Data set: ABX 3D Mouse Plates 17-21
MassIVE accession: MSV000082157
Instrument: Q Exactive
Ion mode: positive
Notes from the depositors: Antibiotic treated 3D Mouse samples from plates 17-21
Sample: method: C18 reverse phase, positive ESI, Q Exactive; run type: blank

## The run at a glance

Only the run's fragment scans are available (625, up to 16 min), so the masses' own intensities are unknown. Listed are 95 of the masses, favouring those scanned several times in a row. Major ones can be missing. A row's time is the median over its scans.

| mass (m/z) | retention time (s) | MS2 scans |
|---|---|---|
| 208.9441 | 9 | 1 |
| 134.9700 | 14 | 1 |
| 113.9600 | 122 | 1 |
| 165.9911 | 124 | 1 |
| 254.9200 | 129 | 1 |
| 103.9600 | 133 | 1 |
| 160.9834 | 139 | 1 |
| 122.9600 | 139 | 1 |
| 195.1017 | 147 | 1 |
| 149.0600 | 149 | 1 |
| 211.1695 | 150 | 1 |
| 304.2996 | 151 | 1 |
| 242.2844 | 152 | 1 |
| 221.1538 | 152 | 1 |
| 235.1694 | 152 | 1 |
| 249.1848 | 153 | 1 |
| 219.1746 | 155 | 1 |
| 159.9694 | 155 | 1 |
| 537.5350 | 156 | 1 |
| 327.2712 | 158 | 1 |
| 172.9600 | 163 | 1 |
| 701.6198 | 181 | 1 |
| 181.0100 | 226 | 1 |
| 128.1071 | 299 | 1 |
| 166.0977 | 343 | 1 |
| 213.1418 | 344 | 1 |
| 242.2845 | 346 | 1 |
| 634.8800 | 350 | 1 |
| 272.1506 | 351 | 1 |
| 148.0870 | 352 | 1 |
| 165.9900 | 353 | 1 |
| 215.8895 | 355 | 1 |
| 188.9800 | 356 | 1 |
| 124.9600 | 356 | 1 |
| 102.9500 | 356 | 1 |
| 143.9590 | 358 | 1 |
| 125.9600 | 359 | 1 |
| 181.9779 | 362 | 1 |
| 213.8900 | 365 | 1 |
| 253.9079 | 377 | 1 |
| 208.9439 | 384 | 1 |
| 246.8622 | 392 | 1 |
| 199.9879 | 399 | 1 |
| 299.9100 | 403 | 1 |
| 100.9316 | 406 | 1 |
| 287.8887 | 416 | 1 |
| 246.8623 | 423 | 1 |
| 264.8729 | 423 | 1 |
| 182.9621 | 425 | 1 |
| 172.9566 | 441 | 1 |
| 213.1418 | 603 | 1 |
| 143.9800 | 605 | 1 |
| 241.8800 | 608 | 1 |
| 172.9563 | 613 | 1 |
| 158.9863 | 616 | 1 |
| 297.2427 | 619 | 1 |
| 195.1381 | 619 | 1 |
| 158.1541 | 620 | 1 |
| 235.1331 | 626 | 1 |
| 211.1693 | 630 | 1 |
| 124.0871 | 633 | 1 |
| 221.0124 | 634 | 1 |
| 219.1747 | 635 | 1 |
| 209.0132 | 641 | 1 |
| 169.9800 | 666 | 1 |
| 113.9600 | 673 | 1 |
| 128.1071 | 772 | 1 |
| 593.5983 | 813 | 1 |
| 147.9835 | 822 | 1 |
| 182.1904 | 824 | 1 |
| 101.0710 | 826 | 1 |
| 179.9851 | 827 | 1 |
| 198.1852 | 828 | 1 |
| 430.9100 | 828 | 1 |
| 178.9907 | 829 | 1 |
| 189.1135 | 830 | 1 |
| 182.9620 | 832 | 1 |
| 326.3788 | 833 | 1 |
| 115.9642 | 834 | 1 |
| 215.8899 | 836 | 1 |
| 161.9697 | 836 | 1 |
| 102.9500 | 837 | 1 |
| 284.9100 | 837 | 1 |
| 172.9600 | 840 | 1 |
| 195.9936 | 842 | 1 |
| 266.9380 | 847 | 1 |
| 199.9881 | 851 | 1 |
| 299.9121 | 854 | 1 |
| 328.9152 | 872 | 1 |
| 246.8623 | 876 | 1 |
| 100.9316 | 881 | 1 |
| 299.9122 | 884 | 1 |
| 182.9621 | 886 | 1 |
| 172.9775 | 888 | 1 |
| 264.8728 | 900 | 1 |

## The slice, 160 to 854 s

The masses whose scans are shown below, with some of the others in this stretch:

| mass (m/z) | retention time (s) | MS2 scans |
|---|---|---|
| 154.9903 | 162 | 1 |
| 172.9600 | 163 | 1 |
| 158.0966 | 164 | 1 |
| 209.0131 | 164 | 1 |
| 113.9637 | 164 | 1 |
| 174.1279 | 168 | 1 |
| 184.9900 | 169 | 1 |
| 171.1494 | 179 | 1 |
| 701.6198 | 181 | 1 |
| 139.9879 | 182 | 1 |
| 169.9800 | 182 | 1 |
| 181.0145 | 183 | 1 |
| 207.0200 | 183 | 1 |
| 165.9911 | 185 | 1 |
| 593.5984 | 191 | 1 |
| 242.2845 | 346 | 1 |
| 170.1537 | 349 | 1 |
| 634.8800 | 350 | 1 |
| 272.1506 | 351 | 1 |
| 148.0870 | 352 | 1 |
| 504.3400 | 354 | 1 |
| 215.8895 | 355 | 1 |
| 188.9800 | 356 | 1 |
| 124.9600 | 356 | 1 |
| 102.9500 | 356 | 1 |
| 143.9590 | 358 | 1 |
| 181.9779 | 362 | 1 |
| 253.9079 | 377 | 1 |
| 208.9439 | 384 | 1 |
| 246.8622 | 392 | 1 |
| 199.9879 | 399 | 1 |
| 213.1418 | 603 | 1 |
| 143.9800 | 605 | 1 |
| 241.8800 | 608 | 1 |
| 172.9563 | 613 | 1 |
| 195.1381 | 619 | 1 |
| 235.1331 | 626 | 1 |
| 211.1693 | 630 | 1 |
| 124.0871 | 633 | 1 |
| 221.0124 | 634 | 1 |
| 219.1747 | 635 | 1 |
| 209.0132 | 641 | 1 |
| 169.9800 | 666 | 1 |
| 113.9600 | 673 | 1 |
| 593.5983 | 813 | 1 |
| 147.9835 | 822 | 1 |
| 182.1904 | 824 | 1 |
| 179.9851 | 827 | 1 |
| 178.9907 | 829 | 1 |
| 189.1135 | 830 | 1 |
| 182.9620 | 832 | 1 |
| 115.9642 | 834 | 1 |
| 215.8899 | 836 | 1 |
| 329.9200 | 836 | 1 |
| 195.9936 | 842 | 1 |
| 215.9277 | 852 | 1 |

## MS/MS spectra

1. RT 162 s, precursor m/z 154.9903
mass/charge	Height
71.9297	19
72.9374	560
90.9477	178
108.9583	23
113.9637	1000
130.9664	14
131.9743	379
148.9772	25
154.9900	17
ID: Reads as inorganic or metal-containing ion. (p = 0.80)

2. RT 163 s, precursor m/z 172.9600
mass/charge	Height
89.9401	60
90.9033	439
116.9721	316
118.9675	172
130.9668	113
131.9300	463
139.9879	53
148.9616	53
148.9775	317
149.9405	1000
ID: Reads as inorganic or metal-containing ion. (p = 0.80)

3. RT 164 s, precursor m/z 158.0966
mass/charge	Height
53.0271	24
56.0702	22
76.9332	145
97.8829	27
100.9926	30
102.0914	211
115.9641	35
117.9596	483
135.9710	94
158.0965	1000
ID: Reads as inorganic or metal-containing ion. (p = 0.80)

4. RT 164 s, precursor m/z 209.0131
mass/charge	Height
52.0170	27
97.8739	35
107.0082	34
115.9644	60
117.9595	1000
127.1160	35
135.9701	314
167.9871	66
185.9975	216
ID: Reads as inorganic or metal-containing ion. (p = 0.80)

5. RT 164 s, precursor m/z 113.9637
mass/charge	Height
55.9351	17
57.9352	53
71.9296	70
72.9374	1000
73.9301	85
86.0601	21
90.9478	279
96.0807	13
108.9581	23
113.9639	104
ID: Reads as inorganic or metal-containing ion. (p = 0.80)

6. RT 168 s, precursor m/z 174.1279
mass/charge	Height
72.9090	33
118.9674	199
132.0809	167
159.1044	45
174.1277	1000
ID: Likely formula C12H15N ([M+H]+, ion C12H16N+).

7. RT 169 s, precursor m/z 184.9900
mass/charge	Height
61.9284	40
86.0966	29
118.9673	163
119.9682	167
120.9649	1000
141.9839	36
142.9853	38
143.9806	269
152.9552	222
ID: Reads as inorganic or metal-containing ion. (p = 0.80)

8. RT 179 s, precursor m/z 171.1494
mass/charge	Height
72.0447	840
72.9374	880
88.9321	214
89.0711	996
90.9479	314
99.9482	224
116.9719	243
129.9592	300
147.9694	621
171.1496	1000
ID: Ion formula probably C9H19N2O+. The call may need more than this one scan.

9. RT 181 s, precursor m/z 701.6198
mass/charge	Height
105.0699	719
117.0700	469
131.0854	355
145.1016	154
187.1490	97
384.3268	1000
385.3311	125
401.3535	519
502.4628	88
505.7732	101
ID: Ion formula probably C44H81N2O4+. (p = 0.67).
Ranked candidates for C44H80N2O4 [M+H]+:
- CCCCCCC(O)CCCCCCCCCCC(=O)NCc1cccc(CNC(=O)CCCCCCCCCCC(O)CCCCCC)c1, p=0.35
- not listed, p=0.65
Annotated peaks:
- 105.0699 C8H9+
- 117.0700 C9H9+
- 131.0854 C10H11+
- 145.1016 C11H13+
- 187.1490 C14H19+
- 384.3268 C26H42NO+
- 401.3535 C26H45N2O+
- 502.4628 C33H60NO2+

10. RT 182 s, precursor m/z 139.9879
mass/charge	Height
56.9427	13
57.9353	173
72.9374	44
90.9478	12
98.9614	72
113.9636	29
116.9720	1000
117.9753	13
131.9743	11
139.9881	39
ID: Reads as inorganic or metal-containing ion. (p = 0.80)

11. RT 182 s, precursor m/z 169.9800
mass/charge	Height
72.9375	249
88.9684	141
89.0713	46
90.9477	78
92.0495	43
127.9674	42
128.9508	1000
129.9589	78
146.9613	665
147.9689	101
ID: Reads as inorganic or metal-containing ion. (p = 0.80)

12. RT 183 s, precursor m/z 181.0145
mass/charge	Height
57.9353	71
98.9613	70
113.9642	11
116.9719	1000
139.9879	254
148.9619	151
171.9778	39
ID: Reads as inorganic or metal-containing ion. (p = 0.80)

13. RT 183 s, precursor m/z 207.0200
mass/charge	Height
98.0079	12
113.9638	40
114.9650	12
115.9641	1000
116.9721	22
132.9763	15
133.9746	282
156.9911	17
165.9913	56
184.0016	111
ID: Reads as inorganic or metal-containing ion. This scan alone may not settle the call. (p = 0.78)

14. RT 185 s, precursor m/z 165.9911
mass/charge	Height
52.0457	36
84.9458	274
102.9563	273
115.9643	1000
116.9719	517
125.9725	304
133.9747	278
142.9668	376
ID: Reads as inorganic or metal-containing ion. (p = 0.80)

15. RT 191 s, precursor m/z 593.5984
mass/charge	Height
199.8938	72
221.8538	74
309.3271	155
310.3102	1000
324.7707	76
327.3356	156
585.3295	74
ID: Tentatively CCCCCCCCCCCCCCCCCC(=O)NCCNC(=O)CCCCCCCCCCCCCCCCC or a related isomer (C38H76N2O2, [M+H]+). (p = 0.52).
Ranked candidates for C38H76N2O2 [M+H]+:
- CCCCCCCCCCCCCCCCCC(=O)NCCNC(=O)CCCCCCCCCCCCCCCCC, p=0.43
- not listed, p=0.57
Annotated peaks:
- 309.3271 C20H41N2+
- 310.3102 C20H40NO+
- 327.3356 C20H43N2O+

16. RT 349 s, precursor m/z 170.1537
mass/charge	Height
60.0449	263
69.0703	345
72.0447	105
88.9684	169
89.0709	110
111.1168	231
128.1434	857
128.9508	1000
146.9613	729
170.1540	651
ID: Ion formula probably C10H20NO+. The call may need more than this one scan.

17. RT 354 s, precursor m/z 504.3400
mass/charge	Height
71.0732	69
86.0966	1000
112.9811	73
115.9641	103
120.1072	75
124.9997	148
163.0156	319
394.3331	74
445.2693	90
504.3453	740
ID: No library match. Formula candidates: C24H52NNaO6P+, score 0.34.

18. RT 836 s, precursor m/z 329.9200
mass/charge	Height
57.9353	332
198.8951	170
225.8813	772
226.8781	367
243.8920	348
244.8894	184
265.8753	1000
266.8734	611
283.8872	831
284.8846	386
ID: Reads as inorganic or metal-containing ion. (p = 0.80)

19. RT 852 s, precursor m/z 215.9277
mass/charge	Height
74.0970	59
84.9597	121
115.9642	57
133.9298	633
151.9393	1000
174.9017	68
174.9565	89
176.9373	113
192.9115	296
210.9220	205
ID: Reads as inorganic or metal-containing ion. (p = 0.80)

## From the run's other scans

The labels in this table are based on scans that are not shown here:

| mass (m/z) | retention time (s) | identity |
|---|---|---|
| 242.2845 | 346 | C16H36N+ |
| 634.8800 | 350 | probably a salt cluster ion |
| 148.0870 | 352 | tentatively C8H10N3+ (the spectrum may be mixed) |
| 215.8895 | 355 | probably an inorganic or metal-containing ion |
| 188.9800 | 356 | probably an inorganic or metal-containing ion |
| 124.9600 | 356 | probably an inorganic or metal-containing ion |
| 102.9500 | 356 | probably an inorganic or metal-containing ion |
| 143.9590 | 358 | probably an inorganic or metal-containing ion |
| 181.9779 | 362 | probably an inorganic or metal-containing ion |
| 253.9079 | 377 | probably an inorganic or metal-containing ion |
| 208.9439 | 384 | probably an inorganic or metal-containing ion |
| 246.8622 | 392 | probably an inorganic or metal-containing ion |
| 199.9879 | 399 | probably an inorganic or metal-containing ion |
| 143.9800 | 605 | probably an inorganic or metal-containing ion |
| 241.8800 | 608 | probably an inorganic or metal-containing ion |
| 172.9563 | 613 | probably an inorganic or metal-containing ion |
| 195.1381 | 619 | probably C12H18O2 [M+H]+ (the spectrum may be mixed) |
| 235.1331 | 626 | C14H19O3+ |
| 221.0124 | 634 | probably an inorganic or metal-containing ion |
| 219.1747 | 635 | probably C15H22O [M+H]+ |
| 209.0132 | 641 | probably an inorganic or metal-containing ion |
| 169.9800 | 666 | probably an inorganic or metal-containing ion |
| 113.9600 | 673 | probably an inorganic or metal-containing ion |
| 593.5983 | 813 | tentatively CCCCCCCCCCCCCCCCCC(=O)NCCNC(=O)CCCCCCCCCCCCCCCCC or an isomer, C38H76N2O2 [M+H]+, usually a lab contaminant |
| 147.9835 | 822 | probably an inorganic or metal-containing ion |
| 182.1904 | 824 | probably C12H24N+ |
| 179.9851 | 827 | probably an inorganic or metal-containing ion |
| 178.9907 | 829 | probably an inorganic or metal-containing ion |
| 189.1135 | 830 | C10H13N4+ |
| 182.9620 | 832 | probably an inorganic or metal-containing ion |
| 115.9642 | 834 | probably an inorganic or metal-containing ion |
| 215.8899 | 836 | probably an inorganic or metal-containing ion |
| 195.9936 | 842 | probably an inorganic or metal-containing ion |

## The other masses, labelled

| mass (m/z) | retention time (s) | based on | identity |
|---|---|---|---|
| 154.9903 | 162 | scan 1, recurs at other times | probably an inorganic or metal-containing ion (perhaps background, or a peak's tail) |
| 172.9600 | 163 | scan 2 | probably an inorganic or metal-containing ion |
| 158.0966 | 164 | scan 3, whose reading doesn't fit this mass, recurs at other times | unknown (perhaps background, or a peak's tail) |
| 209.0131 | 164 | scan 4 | probably an inorganic or metal-containing ion |
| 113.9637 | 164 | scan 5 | probably an inorganic or metal-containing ion |
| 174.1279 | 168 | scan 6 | probably C12H15N [M+H]+ |
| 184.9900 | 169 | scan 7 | probably an inorganic or metal-containing ion |
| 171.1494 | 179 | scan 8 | tentatively C9H19N2O+ |
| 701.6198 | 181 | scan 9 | tentatively C44H81N2O4+ |
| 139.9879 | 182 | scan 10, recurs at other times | probably an inorganic or metal-containing ion (perhaps background, or a peak's tail) |
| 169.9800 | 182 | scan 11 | probably an inorganic or metal-containing ion |
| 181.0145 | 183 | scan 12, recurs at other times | probably an inorganic or metal-containing ion (perhaps background, or a peak's tail) |
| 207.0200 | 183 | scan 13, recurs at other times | probably an inorganic or metal-containing ion (perhaps background, or a peak's tail) |
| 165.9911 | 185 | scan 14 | probably an inorganic or metal-containing ion |
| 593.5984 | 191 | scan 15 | tentatively CCCCCCCCCCCCCCCCCC(=O)NCCNC(=O)CCCCCCCCCCCCCCCCC or an isomer, C38H76N2O2 [M+H]+, usually a lab contaminant |
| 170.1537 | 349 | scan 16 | tentatively C10H20NO+ |
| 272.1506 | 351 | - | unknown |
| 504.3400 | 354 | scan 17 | unknown |
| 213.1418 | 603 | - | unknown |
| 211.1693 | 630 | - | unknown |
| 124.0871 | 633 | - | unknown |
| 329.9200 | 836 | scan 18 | probably an inorganic or metal-containing ion |
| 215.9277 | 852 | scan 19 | probably an inorganic or metal-containing ion |